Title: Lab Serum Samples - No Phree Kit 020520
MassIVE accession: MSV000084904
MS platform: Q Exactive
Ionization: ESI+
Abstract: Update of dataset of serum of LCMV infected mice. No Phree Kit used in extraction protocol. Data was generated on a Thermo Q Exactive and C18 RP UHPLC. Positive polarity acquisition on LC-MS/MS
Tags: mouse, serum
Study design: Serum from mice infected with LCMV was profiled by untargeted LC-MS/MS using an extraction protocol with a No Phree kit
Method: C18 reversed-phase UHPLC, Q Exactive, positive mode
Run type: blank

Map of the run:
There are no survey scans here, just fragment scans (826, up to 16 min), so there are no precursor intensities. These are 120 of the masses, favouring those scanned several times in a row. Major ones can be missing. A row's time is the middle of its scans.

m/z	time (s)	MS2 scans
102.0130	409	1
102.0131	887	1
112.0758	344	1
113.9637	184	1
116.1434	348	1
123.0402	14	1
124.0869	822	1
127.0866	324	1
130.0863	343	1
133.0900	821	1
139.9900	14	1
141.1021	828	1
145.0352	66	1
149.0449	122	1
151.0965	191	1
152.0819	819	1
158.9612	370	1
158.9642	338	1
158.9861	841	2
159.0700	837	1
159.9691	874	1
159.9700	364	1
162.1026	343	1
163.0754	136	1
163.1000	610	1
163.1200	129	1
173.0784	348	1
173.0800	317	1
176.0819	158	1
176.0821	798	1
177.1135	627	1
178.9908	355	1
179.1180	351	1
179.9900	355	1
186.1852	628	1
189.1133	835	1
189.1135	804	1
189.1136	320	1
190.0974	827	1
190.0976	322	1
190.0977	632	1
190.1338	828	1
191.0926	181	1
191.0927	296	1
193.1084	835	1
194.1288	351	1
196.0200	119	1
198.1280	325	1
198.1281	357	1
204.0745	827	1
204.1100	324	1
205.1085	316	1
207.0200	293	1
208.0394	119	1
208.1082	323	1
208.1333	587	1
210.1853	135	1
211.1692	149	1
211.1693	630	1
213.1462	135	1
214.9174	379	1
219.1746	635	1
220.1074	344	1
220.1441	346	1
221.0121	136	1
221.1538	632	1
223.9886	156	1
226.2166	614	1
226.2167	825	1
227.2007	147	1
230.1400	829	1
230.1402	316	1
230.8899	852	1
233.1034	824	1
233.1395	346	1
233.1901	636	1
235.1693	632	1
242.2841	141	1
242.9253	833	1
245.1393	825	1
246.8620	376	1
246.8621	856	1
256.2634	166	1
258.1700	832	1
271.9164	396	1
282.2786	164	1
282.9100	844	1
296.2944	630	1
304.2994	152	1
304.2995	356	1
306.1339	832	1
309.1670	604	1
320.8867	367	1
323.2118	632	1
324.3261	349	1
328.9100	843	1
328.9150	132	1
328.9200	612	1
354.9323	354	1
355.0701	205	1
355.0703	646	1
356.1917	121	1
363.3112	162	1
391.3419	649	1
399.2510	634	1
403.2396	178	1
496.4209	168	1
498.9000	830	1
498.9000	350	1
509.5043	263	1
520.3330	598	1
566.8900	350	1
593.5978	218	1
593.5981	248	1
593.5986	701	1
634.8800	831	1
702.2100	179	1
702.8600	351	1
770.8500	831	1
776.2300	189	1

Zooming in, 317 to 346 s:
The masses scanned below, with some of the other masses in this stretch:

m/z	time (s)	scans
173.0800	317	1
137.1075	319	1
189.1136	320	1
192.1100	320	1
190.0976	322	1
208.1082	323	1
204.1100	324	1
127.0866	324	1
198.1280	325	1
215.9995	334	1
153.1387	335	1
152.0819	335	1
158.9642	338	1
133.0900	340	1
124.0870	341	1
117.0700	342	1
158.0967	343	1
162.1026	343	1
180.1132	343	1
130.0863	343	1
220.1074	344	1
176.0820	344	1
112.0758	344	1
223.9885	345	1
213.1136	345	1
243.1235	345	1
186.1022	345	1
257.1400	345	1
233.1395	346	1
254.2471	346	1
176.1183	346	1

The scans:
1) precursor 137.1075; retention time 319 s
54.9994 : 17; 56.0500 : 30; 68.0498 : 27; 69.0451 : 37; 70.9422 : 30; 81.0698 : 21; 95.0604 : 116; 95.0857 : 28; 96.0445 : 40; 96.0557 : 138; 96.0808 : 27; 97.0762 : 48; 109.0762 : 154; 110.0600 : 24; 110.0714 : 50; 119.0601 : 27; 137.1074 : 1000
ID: C8H13N2+; most likely C8H12N2 as [M+H]+. No structure assigned.
Peak assignments: 56.0500 C3H6N+ loss of C5H7N; 68.0498 C4H6N+ loss of C4H7N; 69.0451 C3H5N2+ loss of C5H8; 81.0698 C6H9+ loss of C2H4N2; 95.0604 C5H7N2+ loss of C3H6; 95.0857 C7H11+ loss of CH2N2; 96.0808 C6H10N+ loss of C2H3N; 97.0762 C5H9N2+ loss of C3H4; 109.0762 C6H9N2+ loss of C2H4; 137.1074 C8H13N2+ precursor
Ranked candidates for C8H12N2 [M+H]+: 2-ethyl-3,5-dimethylpyrazine, CCc1ncc(C)nc1C, p=12%; 2-Isopropyl-5-methylpyrazine, Cc1cnc(C(C)C)cn1, p=12%; 2,3,5,6-Tetramethylpyrazine, Cc1nc(C)c(C)nc1C, p=9%; something else, p=67%

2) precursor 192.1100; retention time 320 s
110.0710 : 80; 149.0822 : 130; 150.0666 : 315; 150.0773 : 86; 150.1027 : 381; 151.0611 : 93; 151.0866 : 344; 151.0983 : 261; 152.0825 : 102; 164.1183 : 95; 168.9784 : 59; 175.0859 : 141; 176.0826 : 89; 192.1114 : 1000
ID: Unknown.

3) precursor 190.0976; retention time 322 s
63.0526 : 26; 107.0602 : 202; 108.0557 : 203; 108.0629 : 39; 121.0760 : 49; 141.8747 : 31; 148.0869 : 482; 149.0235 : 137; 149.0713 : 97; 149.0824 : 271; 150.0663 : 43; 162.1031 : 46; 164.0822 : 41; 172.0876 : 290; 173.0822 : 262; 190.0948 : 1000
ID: Losses from the precursor: H2O to 172.0876, C2H2O to 148.0869.

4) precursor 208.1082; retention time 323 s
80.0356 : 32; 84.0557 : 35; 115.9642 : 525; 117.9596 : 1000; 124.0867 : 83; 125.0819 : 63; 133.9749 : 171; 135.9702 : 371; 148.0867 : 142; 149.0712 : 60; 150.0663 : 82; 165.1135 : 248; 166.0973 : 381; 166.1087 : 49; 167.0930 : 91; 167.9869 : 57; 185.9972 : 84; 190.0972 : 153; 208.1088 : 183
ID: Composition C10H14N3O2+; not identified further. Another ion of the same compound would help confirm this. Some main peaks are unassigned, so the spectrum may be mixed.

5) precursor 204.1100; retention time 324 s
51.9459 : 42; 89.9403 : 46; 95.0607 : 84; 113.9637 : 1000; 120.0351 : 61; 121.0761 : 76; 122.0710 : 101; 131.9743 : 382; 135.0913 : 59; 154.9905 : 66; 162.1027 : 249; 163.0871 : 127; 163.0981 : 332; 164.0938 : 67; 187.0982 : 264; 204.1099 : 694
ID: Unassigned.

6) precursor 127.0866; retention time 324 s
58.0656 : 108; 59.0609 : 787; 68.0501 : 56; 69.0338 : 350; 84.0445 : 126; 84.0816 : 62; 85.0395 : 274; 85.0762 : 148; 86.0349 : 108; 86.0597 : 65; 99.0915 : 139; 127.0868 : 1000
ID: C6H11N2O+; most likely C6H10N2O as [M+H]+. No structure assigned.
Peak assignments: 58.0656 C3H8N+ loss of C3H3NO; 59.0609 C2H7N2+ loss of C4H4O; 68.0501 C4H6N+ loss of C2H5NO; 69.0338 C4H5O+ loss of C2H6N2; 84.0445 C4H6NO+ loss of C2H5N; 84.0816 C5H10N+ loss of HNCO; 85.0395 C3H5N2O+ loss of C3H6; 85.0762 C4H9N2+ loss of C2H2O; 86.0597 C4H8NO+ loss of C2H3N; 99.0915 C5H11N2+ loss of CO; 127.0868 C6H11N2O+ precursor
Ranked candidates for C6H10N2O [M+H]+: 2,4-dimethyl-4,5-dihydro-1H-pyrimidin-6-one, CC1=NC(C)CC(=O)N1, p=26%; 2-methyl-1,4,5,6-tetrahydro-1,3-diazepin-7-one, CC1=NCCCC(=O)N1, p=6%; something else, p=68%

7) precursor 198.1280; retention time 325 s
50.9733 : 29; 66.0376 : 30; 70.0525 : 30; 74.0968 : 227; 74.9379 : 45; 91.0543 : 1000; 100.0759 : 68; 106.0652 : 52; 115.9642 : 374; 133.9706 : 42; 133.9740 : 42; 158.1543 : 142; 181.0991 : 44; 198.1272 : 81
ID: Composition C14H16N+; not identified further. Likely class: Benzene and substituted derivatives.
Peak assignments: 91.0543 C7H7+; 106.0652 C7H8N+ loss of C7H8; 198.1272 C14H16N+ precursor

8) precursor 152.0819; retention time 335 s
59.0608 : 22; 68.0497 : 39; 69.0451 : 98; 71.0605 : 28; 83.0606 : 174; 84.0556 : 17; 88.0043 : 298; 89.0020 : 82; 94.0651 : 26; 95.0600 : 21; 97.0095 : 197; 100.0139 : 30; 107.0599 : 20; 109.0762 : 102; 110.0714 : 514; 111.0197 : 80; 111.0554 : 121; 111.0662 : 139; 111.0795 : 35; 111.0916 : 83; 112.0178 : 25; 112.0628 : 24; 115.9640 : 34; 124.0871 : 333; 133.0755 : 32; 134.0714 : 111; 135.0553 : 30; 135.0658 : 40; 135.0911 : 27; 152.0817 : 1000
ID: Composition C7H10N3O+; not identified further.
Peak assignments: 59.0608 C2H7N2+ loss of C5H3NO; 68.0497 C4H6N+ loss of C3H4N2O; 69.0451 C3H5N2+ loss of C4H5NO; 71.0605 C3H7N2+ loss of C4H3NO; 83.0606 C4H7N2+ loss of C3H3NO; 94.0651 C6H8N+ loss of CH2N2O; 95.0600 C5H7N2+ loss of C2H3NO; 109.0762 C6H9N2+ loss of HNCO; 110.0714 C5H8N3+ loss of C2H2O; 111.0554 C5H7N2O+ loss of C2H3N; 124.0871 C6H10N3+ loss of CO; 134.0714 C7H8N3+ loss of H2O; 135.0553 C7H7N2O+ loss of NH3; 152.0817 C7H10N3O+ precursor

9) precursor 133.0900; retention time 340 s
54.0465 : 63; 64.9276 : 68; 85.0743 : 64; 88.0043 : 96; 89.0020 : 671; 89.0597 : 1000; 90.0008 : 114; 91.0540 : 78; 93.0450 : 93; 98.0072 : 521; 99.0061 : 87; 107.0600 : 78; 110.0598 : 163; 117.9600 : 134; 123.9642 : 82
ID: No confident match or formula.

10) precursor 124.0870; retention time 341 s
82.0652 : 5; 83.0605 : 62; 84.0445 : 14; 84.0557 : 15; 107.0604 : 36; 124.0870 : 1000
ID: Composition C6H10N3+; not identified further.
Peak assignments: 82.0652 C5H8N+ loss of CH2N2; 83.0605 C4H7N2+ loss of C2H3N; 84.0557 C3H6N3+ loss of C3H4; 107.0604 C6H7N2+ loss of NH3; 124.0870 C6H10N3+ precursor

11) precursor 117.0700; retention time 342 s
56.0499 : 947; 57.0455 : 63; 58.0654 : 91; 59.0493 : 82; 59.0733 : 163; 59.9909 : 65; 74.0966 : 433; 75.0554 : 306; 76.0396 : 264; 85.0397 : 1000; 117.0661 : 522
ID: No annotation.

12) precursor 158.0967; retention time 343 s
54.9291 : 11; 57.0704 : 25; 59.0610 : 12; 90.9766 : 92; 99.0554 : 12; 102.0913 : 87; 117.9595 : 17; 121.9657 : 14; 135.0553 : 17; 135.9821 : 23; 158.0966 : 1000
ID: Unknown.

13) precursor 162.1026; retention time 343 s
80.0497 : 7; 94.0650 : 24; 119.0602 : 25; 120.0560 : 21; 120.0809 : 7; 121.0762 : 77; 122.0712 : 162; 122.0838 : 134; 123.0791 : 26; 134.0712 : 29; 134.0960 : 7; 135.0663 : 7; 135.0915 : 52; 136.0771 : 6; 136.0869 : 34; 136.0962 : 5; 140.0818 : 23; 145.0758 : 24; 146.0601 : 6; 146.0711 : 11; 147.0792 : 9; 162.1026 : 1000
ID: Composition C9H12N3+; not identified further.
Peak assignments: 80.0497 C5H6N+ loss of C4H6N2; 94.0650 C6H8N+ loss of C3H4N2; 119.0602 C7H7N2+ loss of C2H5N; 120.0560 C6H6N3+ loss of C3H6; 120.0809 C8H10N+ loss of CH2N2; 121.0762 C7H9N2+ loss of C2H3N; 122.0712 C6H8N3+ loss of C3H4; 122.0838 C7H10N2+•; 123.0791 C6H9N3+•; 134.0712 C7H8N3+ loss of C2H4; 135.0915 C8H11N2+ loss of HCN; 136.0869 C7H10N3+ loss of C2H2; 145.0758 C9H9N2+ loss of NH3; 146.0711 C8H8N3+ loss of CH4; 162.1026 C9H12N3+ precursor

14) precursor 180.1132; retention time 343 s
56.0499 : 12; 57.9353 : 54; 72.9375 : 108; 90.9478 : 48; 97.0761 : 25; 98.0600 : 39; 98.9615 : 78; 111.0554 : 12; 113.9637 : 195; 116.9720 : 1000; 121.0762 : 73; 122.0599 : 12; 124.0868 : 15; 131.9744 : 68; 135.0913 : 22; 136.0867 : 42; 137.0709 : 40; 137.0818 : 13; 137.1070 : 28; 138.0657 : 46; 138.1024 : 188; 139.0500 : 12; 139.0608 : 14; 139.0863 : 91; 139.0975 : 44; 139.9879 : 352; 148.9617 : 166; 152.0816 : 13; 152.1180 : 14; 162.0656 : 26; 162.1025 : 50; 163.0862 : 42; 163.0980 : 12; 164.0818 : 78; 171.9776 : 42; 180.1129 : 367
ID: Composition C9H14N3O+; not identified further. Another ion of the same compound would help confirm this. Some main peaks are unassigned, so the spectrum may be mixed.

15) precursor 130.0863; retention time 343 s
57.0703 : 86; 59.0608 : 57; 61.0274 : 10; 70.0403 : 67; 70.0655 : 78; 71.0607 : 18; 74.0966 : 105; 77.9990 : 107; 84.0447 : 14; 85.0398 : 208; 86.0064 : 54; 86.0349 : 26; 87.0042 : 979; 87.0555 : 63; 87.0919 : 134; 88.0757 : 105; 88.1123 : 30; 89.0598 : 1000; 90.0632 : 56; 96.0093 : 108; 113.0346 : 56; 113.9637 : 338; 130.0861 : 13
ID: Composition C6H12NO2+; not identified further.

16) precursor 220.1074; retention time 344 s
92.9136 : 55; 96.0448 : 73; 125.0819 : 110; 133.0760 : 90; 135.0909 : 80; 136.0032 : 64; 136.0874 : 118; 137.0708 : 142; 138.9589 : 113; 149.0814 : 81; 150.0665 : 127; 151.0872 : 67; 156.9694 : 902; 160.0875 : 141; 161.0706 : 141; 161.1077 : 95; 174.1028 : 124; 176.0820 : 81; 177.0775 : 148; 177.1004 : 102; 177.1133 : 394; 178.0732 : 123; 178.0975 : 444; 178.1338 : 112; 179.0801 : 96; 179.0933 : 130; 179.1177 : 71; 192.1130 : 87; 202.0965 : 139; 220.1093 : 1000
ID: Losses from the precursor: H2O to 202.0965, C2H2O to 178.0975, CH2O2 to 174.1028, C2H4O2 to 160.0875.

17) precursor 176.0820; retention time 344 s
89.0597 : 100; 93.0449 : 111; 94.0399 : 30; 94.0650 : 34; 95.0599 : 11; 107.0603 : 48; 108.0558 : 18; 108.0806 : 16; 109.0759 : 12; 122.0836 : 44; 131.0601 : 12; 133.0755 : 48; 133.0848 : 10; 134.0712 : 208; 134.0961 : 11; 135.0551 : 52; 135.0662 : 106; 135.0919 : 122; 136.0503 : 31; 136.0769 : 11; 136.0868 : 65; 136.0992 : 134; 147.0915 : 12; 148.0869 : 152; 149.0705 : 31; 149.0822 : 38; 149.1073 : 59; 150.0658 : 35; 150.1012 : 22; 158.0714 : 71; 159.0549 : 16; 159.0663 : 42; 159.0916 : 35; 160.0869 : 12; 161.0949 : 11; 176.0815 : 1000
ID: Composition C9H10N3O+; not identified further.
Peak assignments: 93.0449 C5H5N2+ loss of C4H5NO; 94.0399 C4H4N3+ loss of C5H6O; 94.0650 C6H8N+ loss of C3H2N2O; 95.0599 C5H7N2+ loss of C4H3NO; 107.0603 C6H7N2+ loss of C3H3NO; 108.0558 C5H6N3+ loss of C4H4O; 108.0806 C7H10N+ loss of C2N2O; 109.0759 C6H9N2+ loss of C3HNO; 122.0836 C7H10N2+•; 131.0601 C8H7N2+ loss of CH3NO; 134.0712 C7H8N3+ loss of C2H2O; 135.0551 C7H7N2O+ loss of C2H3N; 136.0503 C6H6N3O+ loss of C3H4; 136.0769 C8H10NO+ loss of CN2; 148.0869 C8H10N3+ loss of CO; 150.0658 C7H8N3O+ loss of C2H2; 158.0714 C9H8N3+ loss of H2O; 176.0815 C9H10N3O+ precursor

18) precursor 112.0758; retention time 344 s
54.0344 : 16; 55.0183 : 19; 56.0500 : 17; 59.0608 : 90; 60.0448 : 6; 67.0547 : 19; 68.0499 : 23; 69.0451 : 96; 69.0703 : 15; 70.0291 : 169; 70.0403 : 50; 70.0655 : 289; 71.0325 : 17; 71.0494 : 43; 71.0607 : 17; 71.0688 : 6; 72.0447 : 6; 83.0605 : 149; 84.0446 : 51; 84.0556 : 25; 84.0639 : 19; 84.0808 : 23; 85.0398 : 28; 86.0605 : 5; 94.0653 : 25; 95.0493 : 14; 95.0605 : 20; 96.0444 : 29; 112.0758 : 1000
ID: C6H10NO+; most likely C6H9NO as [M+H]+. No structure assigned.
Peak assignments: 54.0344 C3H4N+ loss of C3H6O; 55.0183 C3H3O+ loss of C3H7N; 56.0500 C3H6N+ loss of C3H4O; 67.0547 C5H7+ loss of CH3NO; 68.0499 C4H6N+ loss of C2H4O; 69.0703 C5H9+ loss of HNCO; 70.0291 C3H4NO+ loss of C3H6; 70.0655 C4H8N+ loss of C2H2O; 71.0494 C4H7O+ loss of C2H3N; 84.0446 C4H6NO+ loss of C2H4; 84.0808 C5H10N+ loss of CO; 94.0653 C6H8N+ loss of H2O; 95.0493 C6H7O+ loss of NH3; 96.0444 C5H6NO+ loss of CH4; 112.0758 C6H10NO+ precursor

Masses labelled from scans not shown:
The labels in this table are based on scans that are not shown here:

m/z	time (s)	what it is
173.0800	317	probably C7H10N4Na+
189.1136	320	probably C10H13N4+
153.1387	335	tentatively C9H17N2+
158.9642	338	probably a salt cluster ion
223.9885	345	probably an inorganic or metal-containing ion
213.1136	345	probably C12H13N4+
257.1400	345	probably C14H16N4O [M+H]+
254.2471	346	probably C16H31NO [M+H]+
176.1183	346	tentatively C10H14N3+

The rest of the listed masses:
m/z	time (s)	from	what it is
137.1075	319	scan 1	probably C8H12N2 [M+H]+
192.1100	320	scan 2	unassigned
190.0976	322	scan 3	unassigned
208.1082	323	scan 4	probably C10H14N3O2+ (the spectrum may be mixed)
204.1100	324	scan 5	unassigned
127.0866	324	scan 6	probably C6H10N2O [M+H]+
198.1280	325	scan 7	C14H16N+
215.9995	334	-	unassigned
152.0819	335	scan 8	C7H10N3O+
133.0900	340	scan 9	unassigned
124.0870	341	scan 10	C6H10N3+
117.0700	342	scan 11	unassigned
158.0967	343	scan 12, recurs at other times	unassigned (perhaps background, or a peak's tail)
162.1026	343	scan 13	C9H12N3+
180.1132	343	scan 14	probably C9H14N3O+ (the spectrum may be mixed)
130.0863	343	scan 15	probably C6H12NO2+
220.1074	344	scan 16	unassigned
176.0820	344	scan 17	C9H10N3O+
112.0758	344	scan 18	probably C6H9NO [M+H]+
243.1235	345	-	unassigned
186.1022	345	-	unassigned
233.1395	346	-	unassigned